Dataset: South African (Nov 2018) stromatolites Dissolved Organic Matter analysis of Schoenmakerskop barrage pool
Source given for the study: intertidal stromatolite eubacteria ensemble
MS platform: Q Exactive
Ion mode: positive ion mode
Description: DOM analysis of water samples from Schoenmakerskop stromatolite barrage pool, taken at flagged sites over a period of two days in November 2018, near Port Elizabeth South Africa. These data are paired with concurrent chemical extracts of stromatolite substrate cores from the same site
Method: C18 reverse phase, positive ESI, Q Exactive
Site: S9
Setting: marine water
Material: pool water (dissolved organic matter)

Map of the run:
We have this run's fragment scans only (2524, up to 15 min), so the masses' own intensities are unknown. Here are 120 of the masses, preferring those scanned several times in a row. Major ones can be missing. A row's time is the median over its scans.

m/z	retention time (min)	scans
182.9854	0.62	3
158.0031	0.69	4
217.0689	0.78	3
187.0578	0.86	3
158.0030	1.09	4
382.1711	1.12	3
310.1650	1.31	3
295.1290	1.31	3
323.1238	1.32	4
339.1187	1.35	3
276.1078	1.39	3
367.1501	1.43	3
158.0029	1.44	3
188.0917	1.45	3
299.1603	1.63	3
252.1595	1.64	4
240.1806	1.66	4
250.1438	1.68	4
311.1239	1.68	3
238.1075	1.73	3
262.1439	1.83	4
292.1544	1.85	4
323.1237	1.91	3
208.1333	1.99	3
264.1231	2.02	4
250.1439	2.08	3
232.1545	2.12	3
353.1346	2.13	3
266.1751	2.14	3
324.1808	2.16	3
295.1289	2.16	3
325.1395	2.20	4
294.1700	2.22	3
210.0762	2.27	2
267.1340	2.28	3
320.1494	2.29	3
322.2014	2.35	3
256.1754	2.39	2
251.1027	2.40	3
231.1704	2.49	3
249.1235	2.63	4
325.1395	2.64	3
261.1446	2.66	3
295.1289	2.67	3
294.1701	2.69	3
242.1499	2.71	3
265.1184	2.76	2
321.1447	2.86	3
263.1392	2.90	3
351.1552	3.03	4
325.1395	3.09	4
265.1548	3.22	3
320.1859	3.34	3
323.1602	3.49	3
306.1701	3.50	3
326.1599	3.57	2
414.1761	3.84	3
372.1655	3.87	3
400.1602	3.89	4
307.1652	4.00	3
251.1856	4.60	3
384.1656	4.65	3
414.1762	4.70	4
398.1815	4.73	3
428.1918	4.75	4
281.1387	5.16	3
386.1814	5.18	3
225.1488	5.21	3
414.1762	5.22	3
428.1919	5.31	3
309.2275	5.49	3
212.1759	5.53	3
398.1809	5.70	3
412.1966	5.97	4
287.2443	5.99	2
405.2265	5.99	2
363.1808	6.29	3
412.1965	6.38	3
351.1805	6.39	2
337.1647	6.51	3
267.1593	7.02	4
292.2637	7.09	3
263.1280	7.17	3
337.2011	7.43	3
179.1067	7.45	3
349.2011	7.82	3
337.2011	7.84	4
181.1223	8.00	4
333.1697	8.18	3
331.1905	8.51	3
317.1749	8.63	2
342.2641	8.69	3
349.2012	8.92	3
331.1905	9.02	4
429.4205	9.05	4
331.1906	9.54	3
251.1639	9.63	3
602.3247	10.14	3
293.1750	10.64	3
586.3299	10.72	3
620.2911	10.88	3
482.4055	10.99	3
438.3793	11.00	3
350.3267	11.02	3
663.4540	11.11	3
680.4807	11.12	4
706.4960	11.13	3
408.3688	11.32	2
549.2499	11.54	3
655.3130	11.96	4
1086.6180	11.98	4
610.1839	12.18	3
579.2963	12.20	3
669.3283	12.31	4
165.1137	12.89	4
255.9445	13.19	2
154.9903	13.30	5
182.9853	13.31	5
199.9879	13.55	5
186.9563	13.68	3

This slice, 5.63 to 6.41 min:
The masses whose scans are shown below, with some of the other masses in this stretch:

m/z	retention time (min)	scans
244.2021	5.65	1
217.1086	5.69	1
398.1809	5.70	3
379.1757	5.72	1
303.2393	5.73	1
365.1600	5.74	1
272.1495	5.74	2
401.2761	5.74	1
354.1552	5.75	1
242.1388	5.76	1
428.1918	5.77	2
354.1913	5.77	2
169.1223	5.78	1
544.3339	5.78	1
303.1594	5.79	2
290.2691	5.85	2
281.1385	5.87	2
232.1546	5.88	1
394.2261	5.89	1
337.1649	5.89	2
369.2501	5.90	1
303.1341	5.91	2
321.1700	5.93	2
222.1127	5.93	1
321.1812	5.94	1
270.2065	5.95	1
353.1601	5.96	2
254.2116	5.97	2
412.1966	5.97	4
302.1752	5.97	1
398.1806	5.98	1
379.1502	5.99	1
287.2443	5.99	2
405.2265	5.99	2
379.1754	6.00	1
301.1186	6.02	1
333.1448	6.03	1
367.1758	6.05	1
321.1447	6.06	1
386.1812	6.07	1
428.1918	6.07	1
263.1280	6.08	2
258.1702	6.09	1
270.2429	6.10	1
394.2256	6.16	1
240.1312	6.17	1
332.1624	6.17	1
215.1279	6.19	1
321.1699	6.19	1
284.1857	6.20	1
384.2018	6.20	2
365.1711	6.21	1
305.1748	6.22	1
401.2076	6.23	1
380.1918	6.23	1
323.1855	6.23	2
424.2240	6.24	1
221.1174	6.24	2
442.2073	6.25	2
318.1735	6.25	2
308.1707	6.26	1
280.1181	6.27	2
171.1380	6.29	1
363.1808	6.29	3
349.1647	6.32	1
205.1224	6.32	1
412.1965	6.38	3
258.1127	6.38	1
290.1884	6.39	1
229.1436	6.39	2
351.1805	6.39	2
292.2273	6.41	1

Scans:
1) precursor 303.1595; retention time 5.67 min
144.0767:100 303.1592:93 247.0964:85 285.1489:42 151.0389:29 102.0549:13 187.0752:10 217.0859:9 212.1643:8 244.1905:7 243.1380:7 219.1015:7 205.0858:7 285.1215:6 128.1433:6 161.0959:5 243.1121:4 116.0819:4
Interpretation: Composition C18H23O4+; not identified further. Estimated probability 0.98.

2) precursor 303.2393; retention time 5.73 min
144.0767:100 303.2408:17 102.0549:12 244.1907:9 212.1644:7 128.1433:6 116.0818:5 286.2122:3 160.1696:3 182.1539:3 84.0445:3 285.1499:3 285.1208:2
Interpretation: Ion formula probably C14H31N4O3+. Estimated probability 0.63.

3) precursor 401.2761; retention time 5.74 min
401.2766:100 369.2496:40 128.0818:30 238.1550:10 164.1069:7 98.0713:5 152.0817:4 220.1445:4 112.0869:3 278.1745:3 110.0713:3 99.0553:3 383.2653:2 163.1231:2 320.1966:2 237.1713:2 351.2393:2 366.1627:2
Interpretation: Likely formula C19H36N4O5 ([M+H]+, ion C19H37N4O5+). Estimated probability 0.88.

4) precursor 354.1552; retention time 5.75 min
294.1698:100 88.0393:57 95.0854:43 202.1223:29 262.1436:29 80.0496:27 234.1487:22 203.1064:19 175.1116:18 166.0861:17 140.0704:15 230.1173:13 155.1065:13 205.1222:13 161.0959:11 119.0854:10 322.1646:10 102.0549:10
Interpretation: Composition C17H24NO7+; not identified further. Estimated probability 0.97.

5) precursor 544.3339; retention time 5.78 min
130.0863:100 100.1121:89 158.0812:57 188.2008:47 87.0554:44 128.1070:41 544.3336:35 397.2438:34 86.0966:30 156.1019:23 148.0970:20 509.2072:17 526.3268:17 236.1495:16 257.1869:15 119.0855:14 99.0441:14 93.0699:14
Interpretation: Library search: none. Tentative formulas, best first: C24H50NO12+, score 0.73; C25H46N5O8+, score 0.19. Low-mass fragments fit 158.0812 C7H12NO3+, 130.0863 C6H12NO2+, 128.1070 C7H14NO+, 100.1121 C6H14N+.

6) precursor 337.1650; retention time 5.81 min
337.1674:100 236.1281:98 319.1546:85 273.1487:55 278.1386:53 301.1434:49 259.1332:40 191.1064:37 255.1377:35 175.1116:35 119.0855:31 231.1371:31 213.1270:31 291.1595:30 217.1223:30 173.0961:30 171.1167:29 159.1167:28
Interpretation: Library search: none. No formula scored well. Mass differences fit H2O to 319.1546, 2 H2O to 301.1434, CH2O2 + H2O to 273.1487, C6H10O4 to 191.1064. Low-mass fragments fit 171.1167 C13H15+, 159.1167 C12H15+, 119.0855 C9H11+.

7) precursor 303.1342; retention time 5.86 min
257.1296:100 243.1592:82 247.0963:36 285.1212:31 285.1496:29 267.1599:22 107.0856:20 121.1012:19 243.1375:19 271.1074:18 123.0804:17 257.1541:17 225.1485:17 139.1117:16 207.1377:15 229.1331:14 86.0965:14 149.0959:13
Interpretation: Likely formula C16H18N2O4 ([M+H]+, ion C16H19N2O4+). This scan alone may not settle the call. Estimated probability 0.87.
Candidates for C16H18N2O4 [M+H]+, with the chance of each: C=CC1=C(C)C(=CC2=C(C)C(CCC(=O)O)C(=O)N2)NC1=O 9% | C=CC1=C(C)C(=O)NC1=CC1=C(C)C(CCC(=O)O)C(=O)N1 4% | not listed 87%

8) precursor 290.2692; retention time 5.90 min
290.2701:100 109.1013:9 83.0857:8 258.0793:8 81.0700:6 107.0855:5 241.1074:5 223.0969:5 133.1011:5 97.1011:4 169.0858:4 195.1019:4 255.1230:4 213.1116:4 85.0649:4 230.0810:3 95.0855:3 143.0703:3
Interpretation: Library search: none. No formula scored well. Low-mass fragments fit 85.0649 C5H9O+, 83.0857 C6H11+, 81.0700 C6H9+.

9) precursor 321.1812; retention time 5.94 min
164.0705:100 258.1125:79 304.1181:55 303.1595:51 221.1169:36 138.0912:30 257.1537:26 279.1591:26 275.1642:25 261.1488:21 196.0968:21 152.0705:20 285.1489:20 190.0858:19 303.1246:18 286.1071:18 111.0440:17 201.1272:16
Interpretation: Ion formula probably C17H25N2O4+. This spectrum alone may not be enough to confirm it. Estimated probability 0.77.

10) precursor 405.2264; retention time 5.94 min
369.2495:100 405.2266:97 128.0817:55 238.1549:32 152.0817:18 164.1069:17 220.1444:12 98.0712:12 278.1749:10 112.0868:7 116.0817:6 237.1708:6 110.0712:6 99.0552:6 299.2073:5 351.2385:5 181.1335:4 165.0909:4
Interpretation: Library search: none. No formula scored well. Mass differences fit HCl to 369.2495. Low-mass fragments fit 164.1069 C10H14NO+, 152.0817 C7H10N3O+, 128.0817 C5H10N3O+, 112.0868 C5H10N3+, 98.0712 C4H8N3+.

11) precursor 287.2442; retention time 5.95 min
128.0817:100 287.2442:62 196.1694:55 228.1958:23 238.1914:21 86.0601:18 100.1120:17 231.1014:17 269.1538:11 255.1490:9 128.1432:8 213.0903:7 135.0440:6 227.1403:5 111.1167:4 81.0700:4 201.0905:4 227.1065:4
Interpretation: Likely formula C14H30N4O2 ([M+H]+, ion C14H31N4O2+). Estimated probability 0.73.

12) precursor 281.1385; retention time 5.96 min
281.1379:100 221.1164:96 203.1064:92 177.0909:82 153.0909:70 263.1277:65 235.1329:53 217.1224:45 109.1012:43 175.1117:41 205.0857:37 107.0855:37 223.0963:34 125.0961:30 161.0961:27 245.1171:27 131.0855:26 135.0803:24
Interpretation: Likely formula C15H20O5 ([M+H]+, ion C15H21O5+). Estimated probability 0.86.

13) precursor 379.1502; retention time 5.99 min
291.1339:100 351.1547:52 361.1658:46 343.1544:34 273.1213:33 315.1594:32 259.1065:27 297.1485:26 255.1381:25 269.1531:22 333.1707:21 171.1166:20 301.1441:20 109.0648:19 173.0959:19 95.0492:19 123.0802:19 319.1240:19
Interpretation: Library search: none. No formula scored well. Mass differences fit CO to 351.1547. Low-mass fragments fit 171.1166 C13H15+, 123.0802 C8H11O+, 109.0648 C7H9O+, 95.0492 C6H7O+.

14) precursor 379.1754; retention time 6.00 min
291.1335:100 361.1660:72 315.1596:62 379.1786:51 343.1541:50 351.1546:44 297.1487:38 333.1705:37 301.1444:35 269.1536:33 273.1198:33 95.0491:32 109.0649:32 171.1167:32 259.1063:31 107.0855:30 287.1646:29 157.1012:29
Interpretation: Likely formula C20H26O7 ([M+H]+, ion C20H27O7+). Estimated probability 0.93.

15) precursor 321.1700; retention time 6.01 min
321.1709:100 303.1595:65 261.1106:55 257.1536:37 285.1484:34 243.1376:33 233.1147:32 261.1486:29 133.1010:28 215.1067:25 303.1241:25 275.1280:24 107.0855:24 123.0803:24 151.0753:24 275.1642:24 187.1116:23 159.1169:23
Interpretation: Likely formula C18H24O5 ([M+H]+, ion C18H25O5+). Estimated probability 0.87.

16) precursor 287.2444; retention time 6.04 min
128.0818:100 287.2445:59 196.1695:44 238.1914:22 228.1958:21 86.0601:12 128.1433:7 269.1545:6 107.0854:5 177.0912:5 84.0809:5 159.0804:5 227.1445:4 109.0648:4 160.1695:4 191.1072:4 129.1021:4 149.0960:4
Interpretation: Likely formula C14H30N4O2 ([M+H]+, ion C14H31N4O2+). Estimated probability 0.74.

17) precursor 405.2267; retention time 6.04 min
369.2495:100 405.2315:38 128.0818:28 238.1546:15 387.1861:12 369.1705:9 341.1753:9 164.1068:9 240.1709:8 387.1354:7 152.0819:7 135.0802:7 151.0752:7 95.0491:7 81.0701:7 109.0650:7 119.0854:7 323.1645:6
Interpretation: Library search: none. No formula scored well. Mass differences fit HCl to 369.2495. Low-mass fragments fit 164.1068 C10H14NO+, 152.0819 C7H10N3O+, 135.0802 C9H11O+, 128.0818 C5H10N3O+, 95.0491 C6H7O+.

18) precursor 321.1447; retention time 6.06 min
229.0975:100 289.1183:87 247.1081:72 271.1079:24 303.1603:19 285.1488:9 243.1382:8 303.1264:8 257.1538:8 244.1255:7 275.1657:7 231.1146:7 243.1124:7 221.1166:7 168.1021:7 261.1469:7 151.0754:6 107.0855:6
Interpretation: Likely formula C16H20N2O5 ([M+H]+, ion C16H21N2O5+). Estimated probability 0.81.

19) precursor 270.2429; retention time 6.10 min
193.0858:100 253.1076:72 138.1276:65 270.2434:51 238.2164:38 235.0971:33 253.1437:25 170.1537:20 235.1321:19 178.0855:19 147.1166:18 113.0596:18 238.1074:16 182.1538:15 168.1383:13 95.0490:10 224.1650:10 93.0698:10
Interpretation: Composition C16H32NO2+; not identified further. This scan alone may not settle the call. Much of the strong signal is not assigned to this ion.

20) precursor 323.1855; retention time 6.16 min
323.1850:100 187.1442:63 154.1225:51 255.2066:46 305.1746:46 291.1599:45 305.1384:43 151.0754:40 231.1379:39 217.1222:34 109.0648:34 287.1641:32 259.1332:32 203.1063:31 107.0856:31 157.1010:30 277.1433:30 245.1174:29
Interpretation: Ion formula probably C18H27O5+. Estimated probability 0.59.

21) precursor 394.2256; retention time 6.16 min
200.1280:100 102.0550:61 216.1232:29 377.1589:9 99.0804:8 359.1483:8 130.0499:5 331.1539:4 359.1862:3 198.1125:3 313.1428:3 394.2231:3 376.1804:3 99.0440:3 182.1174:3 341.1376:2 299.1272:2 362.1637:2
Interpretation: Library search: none. Tentative formulas, best first: C18H36NO6S+, score 0.84. If right, neutral C18H35NO6S, [M+H]+. Low-mass fragments fit 130.0499 C5H8NO3+, 102.0550 C4H8NO2+, 99.0804 C6H11O+.

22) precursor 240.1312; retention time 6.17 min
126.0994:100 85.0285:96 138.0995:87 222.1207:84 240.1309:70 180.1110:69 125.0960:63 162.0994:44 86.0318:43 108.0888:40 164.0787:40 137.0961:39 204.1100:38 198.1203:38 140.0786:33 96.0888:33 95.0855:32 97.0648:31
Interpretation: Composition C13H19O4+; not identified further. What was isolated is the M+1 isotope of that ion.

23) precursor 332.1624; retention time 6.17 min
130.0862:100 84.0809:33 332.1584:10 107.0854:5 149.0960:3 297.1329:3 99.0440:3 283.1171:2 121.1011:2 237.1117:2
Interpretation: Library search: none. Tentative formulas, best first: C15H27NO5P+, score 0.53. Low-mass fragments fit 130.0862 C6H12NO2+, 84.0809 C5H10N+. Often a marker: 84.0809 (lysine or pipecolate immonium); isomers are possible.

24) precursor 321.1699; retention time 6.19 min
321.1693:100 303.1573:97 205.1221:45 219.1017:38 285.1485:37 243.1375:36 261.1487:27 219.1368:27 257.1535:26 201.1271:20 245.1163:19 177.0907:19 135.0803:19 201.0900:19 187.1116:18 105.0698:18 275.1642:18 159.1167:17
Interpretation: Composition C18H25O5+; not identified further. Estimated probability 0.99.

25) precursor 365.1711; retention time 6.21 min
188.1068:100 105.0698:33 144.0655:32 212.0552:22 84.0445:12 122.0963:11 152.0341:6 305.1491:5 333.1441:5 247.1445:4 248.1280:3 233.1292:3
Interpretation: Likely formula C18H24N2O6 ([M+H]+, ion C18H25N2O6+). Estimated probability 0.97. Class: Carboxylic acids and derivatives.

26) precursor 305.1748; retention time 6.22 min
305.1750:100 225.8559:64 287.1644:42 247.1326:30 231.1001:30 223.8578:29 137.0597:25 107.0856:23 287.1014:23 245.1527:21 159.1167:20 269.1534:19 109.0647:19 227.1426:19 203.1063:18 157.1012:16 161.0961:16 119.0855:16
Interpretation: Composition C18H25O4+; not identified further. Estimated probability 1.00.

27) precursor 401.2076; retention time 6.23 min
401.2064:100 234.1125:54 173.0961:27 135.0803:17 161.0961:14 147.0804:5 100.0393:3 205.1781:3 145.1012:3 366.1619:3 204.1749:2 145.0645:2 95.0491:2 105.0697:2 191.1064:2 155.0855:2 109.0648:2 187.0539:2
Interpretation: Likely formula C22H28N2O5 ([M+H]+, ion C22H29N2O5+). Estimated probability 0.85.
Candidates for C22H28N2O5 [M+H]+, with the chance of each: CC(Cc1ccc(OCC2CNC(=O)O2)cc1)NCC(O)COc1ccccc1 (in silico) 20% | not listed 80%

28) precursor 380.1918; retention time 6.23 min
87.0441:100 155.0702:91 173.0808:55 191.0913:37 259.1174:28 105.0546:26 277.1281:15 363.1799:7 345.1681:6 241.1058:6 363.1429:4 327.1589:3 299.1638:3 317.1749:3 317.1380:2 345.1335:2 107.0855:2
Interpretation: Likely CC(O)CC(=O)OC(C)CC(=O)OC(C)CC(=O)OC(C)CC(=O)O (C16H26O9, [M+NH4]+). Estimated probability 0.71. Class: Carboxylic acids and derivatives.
Candidates for C16H26O9 [M+NH4]+, with the chance of each: CC(O)CC(=O)OC(C)CC(=O)OC(C)CC(=O)OC(C)CC(=O)O 71% | not listed 29%

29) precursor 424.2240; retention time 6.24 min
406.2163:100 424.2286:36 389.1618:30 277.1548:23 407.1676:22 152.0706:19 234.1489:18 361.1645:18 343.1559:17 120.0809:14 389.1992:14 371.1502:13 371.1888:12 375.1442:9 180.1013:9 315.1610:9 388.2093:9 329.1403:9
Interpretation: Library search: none. No formula scored well. Low-mass fragments fit 152.0706 C8H10NO2+, 120.0809 C8H10N+.

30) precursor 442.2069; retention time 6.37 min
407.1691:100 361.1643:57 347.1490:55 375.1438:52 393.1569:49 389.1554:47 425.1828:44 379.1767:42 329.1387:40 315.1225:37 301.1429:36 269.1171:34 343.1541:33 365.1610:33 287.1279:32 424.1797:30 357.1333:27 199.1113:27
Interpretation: Likely formula C21H28O9 ([M+NH4]+, ion C21H32NO9+). Estimated probability 0.97.

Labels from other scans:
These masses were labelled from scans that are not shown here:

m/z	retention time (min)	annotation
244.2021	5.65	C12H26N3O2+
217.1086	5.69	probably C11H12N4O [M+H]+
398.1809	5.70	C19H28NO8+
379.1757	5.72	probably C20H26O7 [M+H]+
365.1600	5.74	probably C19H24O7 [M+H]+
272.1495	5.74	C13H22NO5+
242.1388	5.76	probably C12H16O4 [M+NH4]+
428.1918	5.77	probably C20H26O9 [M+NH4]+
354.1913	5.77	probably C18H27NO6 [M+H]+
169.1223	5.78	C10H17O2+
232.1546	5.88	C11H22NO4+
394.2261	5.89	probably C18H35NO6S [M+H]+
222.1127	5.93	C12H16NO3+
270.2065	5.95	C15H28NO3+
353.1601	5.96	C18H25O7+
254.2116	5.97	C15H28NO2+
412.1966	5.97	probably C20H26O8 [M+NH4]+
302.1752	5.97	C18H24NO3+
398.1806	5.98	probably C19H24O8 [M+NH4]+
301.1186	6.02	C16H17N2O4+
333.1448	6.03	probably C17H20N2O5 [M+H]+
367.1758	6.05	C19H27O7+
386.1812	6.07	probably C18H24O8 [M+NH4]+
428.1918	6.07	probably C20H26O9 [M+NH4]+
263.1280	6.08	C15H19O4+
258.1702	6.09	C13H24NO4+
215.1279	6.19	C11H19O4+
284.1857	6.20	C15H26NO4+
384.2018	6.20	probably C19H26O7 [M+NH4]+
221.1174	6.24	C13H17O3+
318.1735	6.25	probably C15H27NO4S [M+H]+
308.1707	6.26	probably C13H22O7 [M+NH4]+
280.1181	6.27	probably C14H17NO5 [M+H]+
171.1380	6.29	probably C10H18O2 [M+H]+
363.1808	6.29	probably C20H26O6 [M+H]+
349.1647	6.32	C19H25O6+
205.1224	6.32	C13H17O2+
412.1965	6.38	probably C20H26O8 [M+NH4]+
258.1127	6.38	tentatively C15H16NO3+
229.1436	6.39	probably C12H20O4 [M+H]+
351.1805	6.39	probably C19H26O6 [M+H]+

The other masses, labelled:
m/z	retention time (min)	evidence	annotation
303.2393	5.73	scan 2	tentatively C14H31N4O3+
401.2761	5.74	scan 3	probably C19H36N4O5 [M+H]+
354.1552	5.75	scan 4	C17H24NO7+
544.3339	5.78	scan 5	unassigned
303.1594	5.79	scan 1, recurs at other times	C18H23O4+ (perhaps background, or a peak's tail)
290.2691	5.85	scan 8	unassigned
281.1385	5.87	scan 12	probably C15H20O5 [M+H]+
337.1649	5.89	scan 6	unassigned
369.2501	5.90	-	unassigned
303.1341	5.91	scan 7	probably C16H18N2O4 [M+H]+
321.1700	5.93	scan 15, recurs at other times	probably C18H24O5 [M+H]+ (perhaps background, or a peak's tail)
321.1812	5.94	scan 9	tentatively C17H25N2O4+
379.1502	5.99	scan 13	unassigned
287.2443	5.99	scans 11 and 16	probably C14H30N4O2 [M+H]+
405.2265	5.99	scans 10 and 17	unassigned
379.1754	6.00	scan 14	probably C20H26O7 [M+H]+
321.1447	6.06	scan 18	probably C16H20N2O5 [M+H]+
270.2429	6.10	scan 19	probably C16H32NO2+ (the spectrum may be mixed)
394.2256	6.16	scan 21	unassigned
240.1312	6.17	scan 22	perhaps an isotope peak of C13H19O4+
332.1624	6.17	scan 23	unassigned
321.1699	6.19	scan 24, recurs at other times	C18H25O5+ (perhaps background, or a peak's tail)
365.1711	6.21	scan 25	probably C18H24N2O6 [M+H]+
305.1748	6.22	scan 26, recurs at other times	C18H25O4+ (perhaps background, or a peak's tail)
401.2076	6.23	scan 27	probably C22H28N2O5 [M+H]+
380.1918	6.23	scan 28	likely CC(O)CC(=O)OC(C)CC(=O)OC(C)CC(=O)OC(C)CC(=O)O, C16H26O9 [M+NH4]+
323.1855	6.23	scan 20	tentatively C18H27O5+
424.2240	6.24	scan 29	unassigned
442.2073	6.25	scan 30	probably C21H28O9 [M+NH4]+
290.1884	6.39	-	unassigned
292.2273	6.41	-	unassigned